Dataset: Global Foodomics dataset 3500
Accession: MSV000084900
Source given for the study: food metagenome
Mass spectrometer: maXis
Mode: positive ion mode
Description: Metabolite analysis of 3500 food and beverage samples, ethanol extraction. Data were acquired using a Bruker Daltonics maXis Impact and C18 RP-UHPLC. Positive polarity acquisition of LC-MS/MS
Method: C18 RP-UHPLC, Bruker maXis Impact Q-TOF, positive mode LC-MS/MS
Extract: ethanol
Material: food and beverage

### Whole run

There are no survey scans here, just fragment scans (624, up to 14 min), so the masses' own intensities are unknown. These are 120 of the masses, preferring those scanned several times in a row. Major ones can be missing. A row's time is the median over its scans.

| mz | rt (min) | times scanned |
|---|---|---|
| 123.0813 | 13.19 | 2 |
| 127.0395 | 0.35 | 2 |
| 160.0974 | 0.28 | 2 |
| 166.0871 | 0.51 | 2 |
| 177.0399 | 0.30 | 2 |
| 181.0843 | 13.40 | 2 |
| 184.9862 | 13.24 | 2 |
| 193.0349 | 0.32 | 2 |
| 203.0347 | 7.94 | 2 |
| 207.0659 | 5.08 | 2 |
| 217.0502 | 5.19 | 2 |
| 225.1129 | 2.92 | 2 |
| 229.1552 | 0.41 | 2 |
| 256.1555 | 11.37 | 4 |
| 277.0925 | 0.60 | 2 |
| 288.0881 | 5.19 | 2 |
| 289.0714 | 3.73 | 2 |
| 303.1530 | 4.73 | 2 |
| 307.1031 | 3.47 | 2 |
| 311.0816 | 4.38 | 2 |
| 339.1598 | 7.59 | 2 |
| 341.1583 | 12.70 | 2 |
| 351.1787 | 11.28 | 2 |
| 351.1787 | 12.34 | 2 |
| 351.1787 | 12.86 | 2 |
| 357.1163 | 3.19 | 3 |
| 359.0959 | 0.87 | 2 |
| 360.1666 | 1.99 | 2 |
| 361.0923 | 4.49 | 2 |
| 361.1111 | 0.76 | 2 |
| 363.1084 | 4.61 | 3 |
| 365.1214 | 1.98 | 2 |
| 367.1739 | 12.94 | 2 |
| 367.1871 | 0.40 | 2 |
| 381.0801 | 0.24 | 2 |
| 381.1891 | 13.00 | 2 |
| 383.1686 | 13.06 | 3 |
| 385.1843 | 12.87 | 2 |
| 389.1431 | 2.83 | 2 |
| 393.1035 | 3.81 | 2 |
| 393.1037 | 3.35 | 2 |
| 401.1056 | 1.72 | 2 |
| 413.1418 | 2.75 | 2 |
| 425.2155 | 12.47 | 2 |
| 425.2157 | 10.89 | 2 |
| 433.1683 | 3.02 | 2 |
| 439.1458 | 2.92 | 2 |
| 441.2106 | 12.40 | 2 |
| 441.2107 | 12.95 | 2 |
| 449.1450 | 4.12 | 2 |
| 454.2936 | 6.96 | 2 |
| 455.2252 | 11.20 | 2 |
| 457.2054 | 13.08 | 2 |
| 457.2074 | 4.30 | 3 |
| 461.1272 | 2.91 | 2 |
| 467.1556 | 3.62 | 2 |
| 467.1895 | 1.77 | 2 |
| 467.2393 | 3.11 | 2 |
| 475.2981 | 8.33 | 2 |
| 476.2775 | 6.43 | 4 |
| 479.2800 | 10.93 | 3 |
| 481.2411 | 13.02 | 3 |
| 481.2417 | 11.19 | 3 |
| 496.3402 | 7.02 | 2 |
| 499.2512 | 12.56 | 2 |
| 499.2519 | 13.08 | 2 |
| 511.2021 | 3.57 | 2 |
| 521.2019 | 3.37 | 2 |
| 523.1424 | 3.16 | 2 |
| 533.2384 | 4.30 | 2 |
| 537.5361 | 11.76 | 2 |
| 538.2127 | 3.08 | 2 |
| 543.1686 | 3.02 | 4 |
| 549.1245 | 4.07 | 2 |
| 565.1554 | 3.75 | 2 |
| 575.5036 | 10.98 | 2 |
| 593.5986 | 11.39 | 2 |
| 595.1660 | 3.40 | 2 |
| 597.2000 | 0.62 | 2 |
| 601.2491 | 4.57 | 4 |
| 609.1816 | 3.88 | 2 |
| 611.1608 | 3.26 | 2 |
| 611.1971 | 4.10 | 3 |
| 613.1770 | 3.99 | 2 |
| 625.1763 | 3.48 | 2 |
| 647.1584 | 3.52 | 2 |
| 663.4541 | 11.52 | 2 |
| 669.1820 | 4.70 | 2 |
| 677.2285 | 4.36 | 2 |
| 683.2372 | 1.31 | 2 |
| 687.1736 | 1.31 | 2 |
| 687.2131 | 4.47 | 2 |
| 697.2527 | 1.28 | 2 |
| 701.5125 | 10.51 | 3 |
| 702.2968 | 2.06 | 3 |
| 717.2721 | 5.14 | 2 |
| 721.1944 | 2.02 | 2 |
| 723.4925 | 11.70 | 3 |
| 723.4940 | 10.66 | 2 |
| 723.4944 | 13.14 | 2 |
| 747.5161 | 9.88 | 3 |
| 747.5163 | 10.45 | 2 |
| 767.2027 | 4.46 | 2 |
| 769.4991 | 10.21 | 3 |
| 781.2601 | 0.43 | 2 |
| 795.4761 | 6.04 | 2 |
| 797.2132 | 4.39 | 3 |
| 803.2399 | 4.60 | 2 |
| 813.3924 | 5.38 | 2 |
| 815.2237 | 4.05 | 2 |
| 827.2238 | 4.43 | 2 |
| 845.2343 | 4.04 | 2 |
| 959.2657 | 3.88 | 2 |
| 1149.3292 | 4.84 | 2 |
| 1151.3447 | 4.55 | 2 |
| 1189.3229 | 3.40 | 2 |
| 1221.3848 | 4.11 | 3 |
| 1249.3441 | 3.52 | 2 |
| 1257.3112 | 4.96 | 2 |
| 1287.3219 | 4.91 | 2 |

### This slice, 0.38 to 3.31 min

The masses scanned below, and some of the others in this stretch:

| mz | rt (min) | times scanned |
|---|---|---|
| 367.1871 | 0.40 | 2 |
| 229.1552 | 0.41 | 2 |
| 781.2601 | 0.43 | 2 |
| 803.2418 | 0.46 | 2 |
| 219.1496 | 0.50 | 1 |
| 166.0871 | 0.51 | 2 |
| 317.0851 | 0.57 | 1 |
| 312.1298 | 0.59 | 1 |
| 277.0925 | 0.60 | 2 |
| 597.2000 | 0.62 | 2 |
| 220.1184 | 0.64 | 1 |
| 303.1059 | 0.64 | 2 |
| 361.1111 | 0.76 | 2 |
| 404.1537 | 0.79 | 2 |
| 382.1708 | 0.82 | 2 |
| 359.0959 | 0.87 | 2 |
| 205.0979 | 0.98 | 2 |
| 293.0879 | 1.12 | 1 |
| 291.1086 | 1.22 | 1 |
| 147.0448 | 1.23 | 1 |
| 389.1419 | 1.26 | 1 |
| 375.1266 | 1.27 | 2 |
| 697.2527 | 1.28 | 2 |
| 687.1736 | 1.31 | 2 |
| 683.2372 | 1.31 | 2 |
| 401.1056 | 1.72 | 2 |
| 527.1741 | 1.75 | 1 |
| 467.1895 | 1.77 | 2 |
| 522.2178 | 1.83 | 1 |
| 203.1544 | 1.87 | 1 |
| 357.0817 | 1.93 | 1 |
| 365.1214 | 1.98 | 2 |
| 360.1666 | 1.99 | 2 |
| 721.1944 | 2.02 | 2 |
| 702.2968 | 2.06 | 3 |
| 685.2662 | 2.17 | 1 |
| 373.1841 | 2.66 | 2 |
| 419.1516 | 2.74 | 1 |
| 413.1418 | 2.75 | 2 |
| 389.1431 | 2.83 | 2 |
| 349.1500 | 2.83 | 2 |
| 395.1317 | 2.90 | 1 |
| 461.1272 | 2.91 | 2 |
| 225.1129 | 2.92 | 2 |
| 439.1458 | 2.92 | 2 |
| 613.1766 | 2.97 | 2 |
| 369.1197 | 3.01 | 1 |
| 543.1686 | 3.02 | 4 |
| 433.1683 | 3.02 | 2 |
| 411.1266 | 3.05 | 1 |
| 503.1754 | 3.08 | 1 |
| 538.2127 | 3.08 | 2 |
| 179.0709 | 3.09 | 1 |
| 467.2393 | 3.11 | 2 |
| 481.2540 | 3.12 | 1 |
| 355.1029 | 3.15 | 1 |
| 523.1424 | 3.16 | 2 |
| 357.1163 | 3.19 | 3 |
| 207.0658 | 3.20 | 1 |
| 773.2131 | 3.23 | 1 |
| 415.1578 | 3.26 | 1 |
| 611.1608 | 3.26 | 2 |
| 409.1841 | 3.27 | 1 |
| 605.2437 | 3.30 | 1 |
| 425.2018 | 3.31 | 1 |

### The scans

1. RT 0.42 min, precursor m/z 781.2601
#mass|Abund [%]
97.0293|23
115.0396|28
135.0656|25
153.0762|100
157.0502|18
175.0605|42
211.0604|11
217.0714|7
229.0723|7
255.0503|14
Ion formula probably C29H49O24+.
Assigned peaks:
  255.0503 = C11H11O7+
  229.0723 = C10H13O6+
  217.0714 = C9H13O6+
  211.0604 = C10H11O5+
  175.0605 = C7H11O5+
  157.0502 = C7H9O4+
  153.0762 = C5H13O5+
  135.0656 = C5H11O4+
  115.0396 = C5H7O3+
  97.0293 = C5H5O2+

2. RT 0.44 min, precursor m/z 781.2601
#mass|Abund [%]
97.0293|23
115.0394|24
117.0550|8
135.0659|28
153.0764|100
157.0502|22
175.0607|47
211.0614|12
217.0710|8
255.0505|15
Ion formula probably C29H49O24+.
Assigned peaks:
  255.0505 = C11H11O7+
  217.0710 = C9H13O6+
  211.0614 = C10H11O5+
  175.0607 = C7H11O5+
  157.0502 = C7H9O4+
  153.0764 = C5H13O5+
  135.0659 = C5H11O4+
  117.0550 = C5H9O3+
  115.0394 = C5H7O3+
  97.0293 = C5H5O2+

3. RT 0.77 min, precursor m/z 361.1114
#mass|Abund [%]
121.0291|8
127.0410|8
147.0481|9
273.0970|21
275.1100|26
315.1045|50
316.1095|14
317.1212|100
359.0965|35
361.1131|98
Ion formula probably C13H22NaO10+.
Assigned peaks:
  361.1131 = C13H22NaO10+ (precursor)
  317.1212 = C12H22NaO8+ loss of CO2
  315.1045 = C12H20NaO8+ loss of CH2O2
  275.1100 = C10H20NaO7+ loss of C3H2O3
  121.0291 = C7H5O2+

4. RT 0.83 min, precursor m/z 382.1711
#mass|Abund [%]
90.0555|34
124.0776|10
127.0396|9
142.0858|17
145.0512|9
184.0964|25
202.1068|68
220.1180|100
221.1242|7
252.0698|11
[M+H]+ of C15H27NO10; a weak lead is CC(C)(COC1OC(CO)C(O)C(O)C1O)C(O)C(=O)NCCC(=O)O or something close to it.
Ranked candidates for C15H27NO10 [M+H]+:
  CC(C)(COC1OC(CO)C(O)C(O)C1O)C(O)C(=O)NCCC(=O)O, p=0.24
  something else, p=0.76
Assigned peaks:
  220.1180 = C9H18NO5+
  202.1068 = C9H16NO4+
  184.0964 = C9H14NO3+
  145.0512 = C6H9O4+
  142.0858 = C7H12NO2+
  127.0396 = C6H7O3+
  90.0555 = C3H8NO2+

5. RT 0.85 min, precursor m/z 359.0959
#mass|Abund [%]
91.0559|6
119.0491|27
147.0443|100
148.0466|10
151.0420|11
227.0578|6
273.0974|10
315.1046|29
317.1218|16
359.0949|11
Ion formula probably C15H19O10+. A better scan would help confirm this.
Ranked candidates for C15H18O10 [M+H]+:
  O=C(C=Cc1ccc(O)c(O)c1)OC(C(=O)O)C(O)C(O)C(O)CO (in silico), p=0.07
  O=C(C=Cc1ccc(O)c(O)c1)OC(=O)C(O)C(O)C(O)C(O)CO, p=0.06
  O=C(C=Cc1ccc(O)c(O)c1)OCC(O)C(O)C(O)C(O)C(=O)O (in silico), p=0.04
  something else, p=0.83
Assigned peaks:
  359.0949 = C15H19O10+ (precursor)
  273.0974 = C12H17O7+ loss of C3H2O3
  227.0578 = C10H11O6+
  147.0443 = C9H7O2+
  119.0491 = C8H7O+
  91.0559 = C7H7+

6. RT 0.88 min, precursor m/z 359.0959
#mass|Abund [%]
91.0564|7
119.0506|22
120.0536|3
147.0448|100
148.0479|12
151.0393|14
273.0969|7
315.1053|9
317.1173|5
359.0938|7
Ion formula probably C15H19O10+. A better scan would help confirm this.
Ranked candidates for C15H18O10 [M+H]+:
  O=C(C=Cc1ccc(O)c(O)c1)OC(C(=O)O)C(O)C(O)C(O)CO (in silico), p=0.07
  O=C(C=Cc1ccc(O)c(O)c1)OC(=O)C(O)C(O)C(O)C(O)CO, p=0.06
  O=C(C=Cc1ccc(O)c(O)c1)OCC(O)C(O)C(O)C(O)C(=O)O (in silico), p=0.04
  something else, p=0.83
Assigned peaks:
  273.0969 = C12H17O7+ loss of C3H2O3
  151.0393 = C8H7O3+
  147.0448 = C9H7O2+
  119.0506 = C8H7O+

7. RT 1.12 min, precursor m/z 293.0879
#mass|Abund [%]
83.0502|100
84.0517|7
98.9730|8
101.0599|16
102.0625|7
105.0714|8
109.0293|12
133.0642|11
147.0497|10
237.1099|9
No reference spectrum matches. Ranked ion formulas (unconfirmed): C11H17O9+, score 0.57. If right, neutral C11H16O9, [M+H]+. Under C11H17O9+: peaks explained: 133.0642 C9H9O+, 109.0293 C6H5O2+, 105.0714 C8H9+, 101.0599 C5H9O2+, 83.0502 C5H7O+.

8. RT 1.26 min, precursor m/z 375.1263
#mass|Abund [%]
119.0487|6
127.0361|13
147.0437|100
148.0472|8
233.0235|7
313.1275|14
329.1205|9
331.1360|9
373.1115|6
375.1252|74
C14H24NaO10+; most likely C14H24O10 as [M+Na]+. No structure assigned. A better scan would help confirm this.
Ranked candidates for C14H24O10 [M+Na]+:
  CCOC1OC(COC(=O)CC(C)(O)CC(=O)O)C(O)C(O)C1O, p=0.23
  CCOC1OC(CO)C(OC(=O)CC(C)(O)CC(=O)O)C(O)C1O, p=0.07
  something else, p=0.70
Assigned peaks:
  375.1252 = C14H24NaO10+ (precursor)
  331.1360 = C13H24NaO8+ loss of CO2
  329.1205 = C13H22NaO8+ loss of CH2O2
  313.1275 = C13H22NaO7+ loss of CH2O3
  147.0437 = C9H7O2+
  127.0361 = C4H8NaO3+
  119.0487 = C8H7O+

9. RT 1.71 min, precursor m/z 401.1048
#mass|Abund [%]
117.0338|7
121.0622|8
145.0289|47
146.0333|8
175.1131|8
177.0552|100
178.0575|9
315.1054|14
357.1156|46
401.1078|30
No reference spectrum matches. No formula scored well. Neutral losses: CO2 to 357.1156, C3H2O3 to 315.1054.

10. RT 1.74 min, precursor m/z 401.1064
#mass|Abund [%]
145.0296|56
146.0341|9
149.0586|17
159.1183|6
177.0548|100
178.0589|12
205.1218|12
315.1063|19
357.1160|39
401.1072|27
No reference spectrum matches. Ranked ion formulas (unconfirmed): C15H22NaO11+, score 0.53. If right, neutral C15H22O11, [M+Na]+. Under C15H22NaO11+: fragments: 357.1160 C14H22NaO9+, 177.0548 C10H9O3+, 159.1183 C12H15+, 149.0586 C7H10NaO2+, 145.0296 C9H5O2+. Neutral losses: CO2 to 357.1160, C3H2O3 to 315.1063.

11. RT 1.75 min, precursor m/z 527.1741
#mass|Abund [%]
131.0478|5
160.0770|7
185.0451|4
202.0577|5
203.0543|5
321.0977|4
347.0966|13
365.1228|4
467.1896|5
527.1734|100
[M+Na]+ of C22H32O13; a weak lead is COc1cc(C=CCO)ccc1OC1OC(COC2OC(CO)C(O)C(O)C2O)C(O)C(O)C1O or something close to it.
Assigned peaks:
  527.1734 = C22H32NaO13+ (precursor)
  365.1228 = C16H22NaO8+
  185.0451 = C8H9O5+
  131.0478 = C7H8NaO+

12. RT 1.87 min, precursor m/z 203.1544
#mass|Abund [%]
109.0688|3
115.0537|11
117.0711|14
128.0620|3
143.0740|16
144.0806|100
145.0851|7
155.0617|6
Ion formula C13H19N2+; adduct and structure open.
Assigned peaks:
  144.0806 = C10H10N+ loss of C3H9N
  117.0711 = C9H9+ loss of C4H10N2
  115.0537 = C9H7+ loss of C4H12N2

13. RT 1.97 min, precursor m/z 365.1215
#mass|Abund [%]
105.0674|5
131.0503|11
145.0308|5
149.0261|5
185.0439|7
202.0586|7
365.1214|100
[M+Na]+ of C16H22O8; probably coniferin, COc1cc(C=CCO)ccc1OC1OC(CO)C(O)C(O)C1O or a near isomer. A better scan would help confirm this.
Ranked candidates for C16H22O8 [M+Na]+:
  coniferin, COc1cc(C=CCO)ccc1OC1OC(CO)C(O)C(O)C1O, p=0.40
  COc1ccc(C=CCO)cc1OC1OC(CO)C(O)C(O)C1O, p=0.09
  CC=Cc1cc(O)c(OC)c(OC2OC(CO)C(O)C(O)C2O)c1, p=0.07
  something else, p=0.44
Assigned peaks:
  365.1214 = C16H22NaO8+ (precursor)
  131.0503 = C9H7O+

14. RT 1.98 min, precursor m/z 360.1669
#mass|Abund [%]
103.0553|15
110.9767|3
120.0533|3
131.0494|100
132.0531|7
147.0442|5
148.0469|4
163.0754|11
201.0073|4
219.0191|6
Appears at about the same time as scan 13, and the two masses fit one molecule, C16H22O8, as [M+Na]+ there and [M+NH4]+ here. [M+NH4]+ of C16H22O8; probably coniferin, COc1cc(C=CCO)ccc1OC1OC(CO)C(O)C(O)C1O or a near isomer.
Ranked candidates for C16H22O8 [M+NH4]+:
  coniferin, COc1cc(C=CCO)ccc1OC1OC(CO)C(O)C(O)C1O, p=0.38
  COc1cc(C=CCOC2OC(CO)C(O)C(O)C2O)ccc1O, p=0.08
  something else, p=0.54
Assigned peaks:
  163.0754 = C10H11O2+
  147.0442 = C9H7O2+
  131.0494 = C9H7O+
  103.0553 = C8H7+

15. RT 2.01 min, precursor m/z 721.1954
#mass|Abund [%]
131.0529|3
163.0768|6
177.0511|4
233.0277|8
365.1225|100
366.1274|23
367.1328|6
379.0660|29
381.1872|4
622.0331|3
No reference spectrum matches. Ranked ion formulas (unconfirmed): C28H37N2O20+, score 0.08.

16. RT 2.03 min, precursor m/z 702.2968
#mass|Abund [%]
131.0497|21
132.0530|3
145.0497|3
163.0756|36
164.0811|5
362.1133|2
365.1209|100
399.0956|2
Appears at about the same time as scan 13, and together they fit one molecule, C16H22O8, as [M+Na]+ there and [2M+NH4]+ here. So this ion is probably C32H48NO16+.
Assigned peaks:
  163.0756 = C10H11O2+
  131.0497 = C9H7O+

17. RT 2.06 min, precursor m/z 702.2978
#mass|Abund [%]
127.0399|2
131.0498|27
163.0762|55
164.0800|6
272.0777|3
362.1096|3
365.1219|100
Elutes with scan 13, and the two masses fit one molecule, C16H22O8, as [M+Na]+ there and [2M+NH4]+ here. [2M+NH4]+ of C16H22O8; a weak lead is coniferin, COc1cc(C=CCO)ccc1OC1OC(CO)C(O)C(O)C1O or something close to it. Another ion of the same compound would help confirm this.
Assigned peaks:
  163.0762 = C10H11O2+
  131.0498 = C9H7O+

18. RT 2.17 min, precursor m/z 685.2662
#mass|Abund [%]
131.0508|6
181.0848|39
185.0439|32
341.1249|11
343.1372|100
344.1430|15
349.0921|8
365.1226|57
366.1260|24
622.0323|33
The ion at 343.1372 would be the monomer if this is a proton-bound dimer. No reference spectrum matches. Ranked ion formulas (unconfirmed): C37H42NaO11+, score 0.09.

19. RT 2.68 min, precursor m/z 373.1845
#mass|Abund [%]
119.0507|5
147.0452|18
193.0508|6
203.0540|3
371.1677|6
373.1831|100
C16H30NaO8+; most likely C16H30O8 as [M+Na]+. No structure assigned. Likely class: Fatty Acyls. A better scan would help confirm this.
Assigned peaks:
  373.1831 = C16H30NaO8+ (precursor)
  203.0540 = C6H12NaO6+
  193.0508 = C10H9O4+
  147.0452 = C9H7O2+
  119.0507 = C8H7O+

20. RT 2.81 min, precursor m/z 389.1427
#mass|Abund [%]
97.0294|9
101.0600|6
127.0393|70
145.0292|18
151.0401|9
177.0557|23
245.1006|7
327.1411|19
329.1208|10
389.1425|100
Ion formula probably C15H26NaO10+. A better scan would help confirm this.
Assigned peaks:
  389.1425 = C15H26NaO10+ (precursor)
  329.1208 = C13H22NaO8+ loss of C2H4O2
  327.1411 = C14H24NaO7+ loss of CH2O3
  245.1006 = C9H18NaO6+
  177.0557 = C10H9O3+
  151.0401 = C8H7O3+
  145.0292 = C9H5O2+
  127.0393 = C6H7O3+
  101.0600 = C5H9O2+
  97.0294 = C5H5O2+

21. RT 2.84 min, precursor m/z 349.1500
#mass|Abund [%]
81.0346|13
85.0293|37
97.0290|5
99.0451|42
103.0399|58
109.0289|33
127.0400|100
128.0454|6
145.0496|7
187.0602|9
Ion formula C15H25O9+; adduct and structure open.
Assigned peaks:
  187.0602 = C8H11O5+
  145.0496 = C6H9O4+
  127.0400 = C6H7O3+
  109.0289 = C6H5O2+
  103.0399 = C4H7O3+
  99.0451 = C5H7O2+
  97.0290 = C5H5O2+
  85.0293 = C4H5O2+
  81.0346 = C5H5O+

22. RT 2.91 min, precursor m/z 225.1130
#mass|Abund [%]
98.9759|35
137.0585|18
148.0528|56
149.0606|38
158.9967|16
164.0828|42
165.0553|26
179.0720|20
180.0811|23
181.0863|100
C12H17O4+; most likely C12H16O4 as [M+H]+. No structure assigned.
Ranked candidates for C12H16O4 [M+H]+:
  3-(3,4,5-trimethoxyphenyl)propanal, COc1cc(CCC=O)cc(OC)c1OC, p=0.13
  something else, p=0.87
Assigned peaks:
  181.0863 = C10H13O3+ loss of C2H4O
  179.0720 = C10H11O3+ loss of C2H6O
  165.0553 = C9H9O3+ loss of C3H8O
  149.0606 = C9H9O2+ loss of C3H8O2

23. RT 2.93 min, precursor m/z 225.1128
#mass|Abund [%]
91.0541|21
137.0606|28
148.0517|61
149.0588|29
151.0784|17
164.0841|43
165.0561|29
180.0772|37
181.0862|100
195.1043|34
C12H17O4+; most likely C12H16O4 as [M+H]+. No structure assigned.
Ranked candidates for C12H16O4 [M+H]+:
  3-(3,4,5-trimethoxyphenyl)propanal, COc1cc(CCC=O)cc(OC)c1OC, p=0.13
  something else, p=0.87
Assigned peaks:
  181.0862 = C10H13O3+ loss of C2H4O
  165.0561 = C9H9O3+ loss of C3H8O
  137.0606 = C8H9O2+ loss of C4H8O2
  91.0541 = C7H7+

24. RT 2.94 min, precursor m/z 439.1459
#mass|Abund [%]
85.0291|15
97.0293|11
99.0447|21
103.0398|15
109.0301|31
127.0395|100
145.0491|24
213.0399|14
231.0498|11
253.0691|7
C17H27O13+; most likely C17H26O13 as [M+H]+. No structure assigned. Likely class: Saccharolipids.
Assigned peaks:
  231.0498 = C9H11O7+
  213.0399 = C9H9O6+
  145.0491 = C6H9O4+
  127.0395 = C6H7O3+
  109.0301 = C6H5O2+
  103.0398 = C4H7O3+
  99.0447 = C5H7O2+
  97.0293 = C5H5O2+
  85.0291 = C4H5O2+

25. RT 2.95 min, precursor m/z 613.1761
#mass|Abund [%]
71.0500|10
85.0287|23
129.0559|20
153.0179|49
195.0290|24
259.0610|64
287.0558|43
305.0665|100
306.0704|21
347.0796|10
C27H33O16+; most likely C27H32O16 as [M+H]+. No structure assigned.
Ranked candidates for C27H32O16 [M+H]+:
  CC1OC(OCC2OC(Oc3cc(O)c4c(c3)OC(c3ccc(O)c(O)c3)C(O)C4=O)C(O)C(O)C2O)C(O)C(O)C1O, p=0.11
  something else, p=0.89
Assigned peaks:
  347.0796 = C17H15O8+
  305.0665 = C15H13O7+
  287.0558 = C15H11O6+
  259.0610 = C14H11O5+
  195.0290 = C9H7O5+
  153.0179 = C7H5O4+
  129.0559 = C6H9O3+
  85.0287 = C4H5O2+
  71.0500 = C4H7O+

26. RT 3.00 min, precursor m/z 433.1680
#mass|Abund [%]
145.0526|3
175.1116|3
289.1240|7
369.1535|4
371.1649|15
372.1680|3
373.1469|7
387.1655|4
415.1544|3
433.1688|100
Ion formula C17H30NaO11+; adduct and structure open. Another ion of the same compound would help confirm this.

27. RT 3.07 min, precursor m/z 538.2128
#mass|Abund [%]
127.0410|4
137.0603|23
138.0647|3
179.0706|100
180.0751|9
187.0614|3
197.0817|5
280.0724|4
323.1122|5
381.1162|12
C22H36NO14+; most likely C22H32O14 as [M+NH4]+. No structure assigned.
Assigned peaks:
  197.0817 = C10H13O4+
  179.0706 = C10H11O3+
  137.0603 = C8H9O2+

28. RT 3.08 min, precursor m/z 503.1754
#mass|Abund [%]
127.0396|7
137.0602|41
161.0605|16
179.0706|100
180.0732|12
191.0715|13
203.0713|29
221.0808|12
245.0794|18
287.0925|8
Ion formula probably C22H31O13+.
Assigned peaks:
  221.0808 = C12H13O4+
  203.0713 = C12H11O3+
  191.0715 = C11H11O3+
  179.0706 = C10H11O3+
  161.0605 = C10H9O2+
  137.0602 = C8H9O2+
  127.0396 = C6H7O3+

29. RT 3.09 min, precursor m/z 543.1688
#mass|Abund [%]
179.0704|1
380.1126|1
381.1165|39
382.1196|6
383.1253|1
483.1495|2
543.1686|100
Appears at about the same time as scan 27, and the two masses fit one molecule, C22H32O14, as [M+NH4]+ there and [M+Na]+ here. The ion is then C22H32NaO14+.
Assigned peaks:
  543.1686 = C22H32NaO14+ (precursor)
  483.1495 = C20H28NaO12+ loss of C2H4O2
  381.1165 = C16H22NaO9+

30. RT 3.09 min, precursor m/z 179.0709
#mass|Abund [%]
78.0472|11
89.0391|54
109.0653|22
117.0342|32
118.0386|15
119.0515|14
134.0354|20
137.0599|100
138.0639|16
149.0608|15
Ion formula C10H11O3+; adduct and structure open.
Assigned peaks:
  149.0608 = C9H9O2+ loss of CH2O
  137.0599 = C8H9O2+ loss of C2H2O
  117.0342 = C8H5O+ loss of C2H6O2
  109.0653 = C7H9O+ loss of C3H2O2
  89.0391 = C7H5+ loss of C3H6O3

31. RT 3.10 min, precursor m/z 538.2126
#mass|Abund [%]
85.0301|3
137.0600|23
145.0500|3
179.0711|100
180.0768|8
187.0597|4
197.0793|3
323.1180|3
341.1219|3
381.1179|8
C22H36NO14+; most likely C22H32O14 as [M+NH4]+. No structure assigned.
Assigned peaks:
  179.0711 = C10H11O3+
  137.0600 = C8H9O2+

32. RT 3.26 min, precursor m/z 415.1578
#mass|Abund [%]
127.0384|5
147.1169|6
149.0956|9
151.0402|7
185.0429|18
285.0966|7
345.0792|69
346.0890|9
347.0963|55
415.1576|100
C17H28NaO10+; most likely C17H28O10 as [M+Na]+. No structure assigned.
Ranked candidates for C17H28O10 [M+Na]+:
  C=CC(C)(C)OC1OC(COC(=O)CC(C)(O)CC(=O)O)C(O)C(O)C1O (in silico), p=0.14
  CC(C)=CCOC1OC(COC(=O)CC(C)(O)CC(=O)O)C(O)C(O)C1O (in silico), p=0.03
  something else, p=0.83
Assigned peaks:
  415.1576 = C17H28NaO10+ (precursor)
  347.0963 = C12H20NaO10+ loss of C5H8
  345.0792 = C12H18NaO10+ loss of C5H10
  185.0429 = C6H10NaO5+
  151.0402 = C8H7O3+
  147.1169 = C11H15+
  127.0384 = C6H7O3+

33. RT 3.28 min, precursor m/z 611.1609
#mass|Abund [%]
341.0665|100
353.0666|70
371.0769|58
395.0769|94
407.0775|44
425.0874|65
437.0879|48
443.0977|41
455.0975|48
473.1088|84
Ion formula C27H31O16+; adduct and structure open.
Assigned peaks:
  473.1088 = C23H21O11+
  443.0977 = C22H19O10+
  371.0769 = C19H15O8+
  353.0666 = C19H13O7+
  341.0665 = C18H13O7+

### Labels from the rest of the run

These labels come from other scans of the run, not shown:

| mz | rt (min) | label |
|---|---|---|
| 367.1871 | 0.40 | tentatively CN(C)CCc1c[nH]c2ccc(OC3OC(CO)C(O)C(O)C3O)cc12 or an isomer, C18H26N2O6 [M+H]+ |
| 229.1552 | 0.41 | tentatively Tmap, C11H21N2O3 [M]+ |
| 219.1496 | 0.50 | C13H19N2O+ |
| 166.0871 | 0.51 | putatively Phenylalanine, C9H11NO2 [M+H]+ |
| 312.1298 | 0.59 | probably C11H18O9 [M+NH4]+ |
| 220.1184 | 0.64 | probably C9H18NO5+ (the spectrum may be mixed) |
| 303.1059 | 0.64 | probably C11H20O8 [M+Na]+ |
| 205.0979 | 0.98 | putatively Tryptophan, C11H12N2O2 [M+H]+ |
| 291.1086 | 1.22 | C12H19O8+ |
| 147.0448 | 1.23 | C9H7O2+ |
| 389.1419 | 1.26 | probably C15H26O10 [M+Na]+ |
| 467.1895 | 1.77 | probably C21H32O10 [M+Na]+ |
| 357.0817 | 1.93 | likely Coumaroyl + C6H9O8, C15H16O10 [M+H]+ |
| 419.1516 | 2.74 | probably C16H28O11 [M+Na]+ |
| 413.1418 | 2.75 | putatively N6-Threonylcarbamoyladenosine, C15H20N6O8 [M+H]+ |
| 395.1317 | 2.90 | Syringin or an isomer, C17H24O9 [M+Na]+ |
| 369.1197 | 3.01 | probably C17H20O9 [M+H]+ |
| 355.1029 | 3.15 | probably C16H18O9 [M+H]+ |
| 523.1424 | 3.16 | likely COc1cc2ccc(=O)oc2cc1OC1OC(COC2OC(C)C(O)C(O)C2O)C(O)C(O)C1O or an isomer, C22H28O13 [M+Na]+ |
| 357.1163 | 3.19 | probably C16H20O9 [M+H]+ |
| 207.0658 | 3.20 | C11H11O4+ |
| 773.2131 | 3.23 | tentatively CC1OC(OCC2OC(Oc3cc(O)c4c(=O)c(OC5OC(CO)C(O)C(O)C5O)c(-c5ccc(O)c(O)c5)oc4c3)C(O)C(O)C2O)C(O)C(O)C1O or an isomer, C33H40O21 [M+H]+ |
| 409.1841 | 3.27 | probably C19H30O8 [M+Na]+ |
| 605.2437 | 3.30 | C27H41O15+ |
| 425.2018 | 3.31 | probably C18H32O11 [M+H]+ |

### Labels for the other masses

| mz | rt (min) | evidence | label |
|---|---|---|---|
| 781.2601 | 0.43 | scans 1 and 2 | tentatively C29H49O24+ |
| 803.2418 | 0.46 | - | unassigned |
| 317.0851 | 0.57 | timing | probably [M+Na]+ of the molecule that gives 312.1298 (C11H18O9) |
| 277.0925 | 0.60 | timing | probably [M+H-H2O]+ of the molecule that gives 312.1298 (C11H18O9) |
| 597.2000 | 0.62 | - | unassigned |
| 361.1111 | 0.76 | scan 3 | tentatively C13H22NaO10+ |
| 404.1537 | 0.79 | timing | probably [M+Na]+ of the molecule that gives 382.1708 (C15H27NO10) |
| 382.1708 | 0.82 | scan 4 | tentatively CC(C)(COC1OC(CO)C(O)C(O)C1O)C(O)C(=O)NCCC(=O)O or an isomer, C15H27NO10 [M+H]+ |
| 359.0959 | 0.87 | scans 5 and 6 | tentatively C15H19O10+ |
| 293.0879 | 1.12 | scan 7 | unassigned |
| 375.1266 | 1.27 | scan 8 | probably C14H24O10 [M+Na]+ |
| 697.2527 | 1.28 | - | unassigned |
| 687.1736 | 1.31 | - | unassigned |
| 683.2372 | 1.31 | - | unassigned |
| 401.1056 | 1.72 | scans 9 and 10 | unassigned |
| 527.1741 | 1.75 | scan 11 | tentatively COc1cc(C=CCO)ccc1OC1OC(COC2OC(CO)C(O)C(O)C2O)C(O)C(O)C1O or an isomer, C22H32O13 [M+Na]+ |
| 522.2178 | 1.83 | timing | probably [M+NH4]+ of the molecule that gives 527.1741 (C22H32O13) |
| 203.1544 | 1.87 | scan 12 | C13H19N2+ |
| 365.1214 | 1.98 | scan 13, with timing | probably [M+Na]+ of the molecule that gives 360.1666 (likely coniferin or an isomer) |
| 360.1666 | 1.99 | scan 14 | likely coniferin or an isomer, C16H22O8 [M+NH4]+ |
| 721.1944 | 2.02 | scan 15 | unassigned |
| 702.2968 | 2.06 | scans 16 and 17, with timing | probably [2M+NH4]+ of the molecule that gives 360.1666 (likely coniferin or an isomer) |
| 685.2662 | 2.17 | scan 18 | unassigned |
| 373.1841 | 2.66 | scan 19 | probably C16H30O8 [M+Na]+ |
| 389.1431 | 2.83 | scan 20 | tentatively C15H26NaO10+ |
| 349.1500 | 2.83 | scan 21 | C15H25O9+ |
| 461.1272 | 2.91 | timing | probably [M+Na]+ of the molecule that gives 439.1458 (C17H26O13) |
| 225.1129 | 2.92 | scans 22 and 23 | probably C12H16O4 [M+H]+ |
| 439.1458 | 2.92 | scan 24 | probably C17H26O13 [M+H]+ |
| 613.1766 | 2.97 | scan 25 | probably C27H32O16 [M+H]+ |
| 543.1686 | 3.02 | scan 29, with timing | probably [M+Na]+ of the molecule that gives 538.2127 (C22H32O14) |
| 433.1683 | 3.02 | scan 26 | probably C17H30NaO11+ |
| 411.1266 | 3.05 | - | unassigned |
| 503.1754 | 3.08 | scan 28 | tentatively C22H31O13+ |
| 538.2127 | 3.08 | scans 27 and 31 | probably C22H32O14 [M+NH4]+ |
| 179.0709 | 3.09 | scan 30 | C10H11O3+ |
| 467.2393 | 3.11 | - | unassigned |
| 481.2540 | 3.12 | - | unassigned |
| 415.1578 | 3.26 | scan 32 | probably C17H28O10 [M+Na]+ |
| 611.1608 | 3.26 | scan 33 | C27H31O16+ |

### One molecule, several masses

- At 0.59 min, 3 masses probably come from one molecule, C11H18O9: 312.1298 [M+NH4]+, 317.0851 [M+Na]+ and 277.0925 [M+H-H2O]+.
- At 0.82 min, 2 masses probably come from one molecule, tentatively CC(C)(COC1OC(CO)C(O)C(O)C1O)C(O)C(=O)NCCC(=O)O or an isomer (C15H27NO10): 382.1708 [M+H]+ and 404.1537 [M+Na]+.
- At 1.75 min, 2 masses probably come from one molecule, tentatively COc1cc(C=CCO)ccc1OC1OC(COC2OC(CO)C(O)C(O)C2O)C(O)C(O)C1O or an isomer (C22H32O13): 527.1741 [M+Na]+ and 522.2178 [M+NH4]+.
- At 1.99 min, 3 masses probably come from one molecule, likely coniferin or an isomer (C16H22O8): 360.1666 [M+NH4]+, 365.1214 [M+Na]+ and 702.2968 [2M+NH4]+.
- At 2.92 min, 2 masses probably come from one molecule, C17H26O13: 439.1458 [M+H]+ and 461.1272 [M+Na]+.
- At 3.08 min, 2 masses probably come from one molecule, C22H32O14: 538.2127 [M+NH4]+ and 543.1686 [M+Na]+.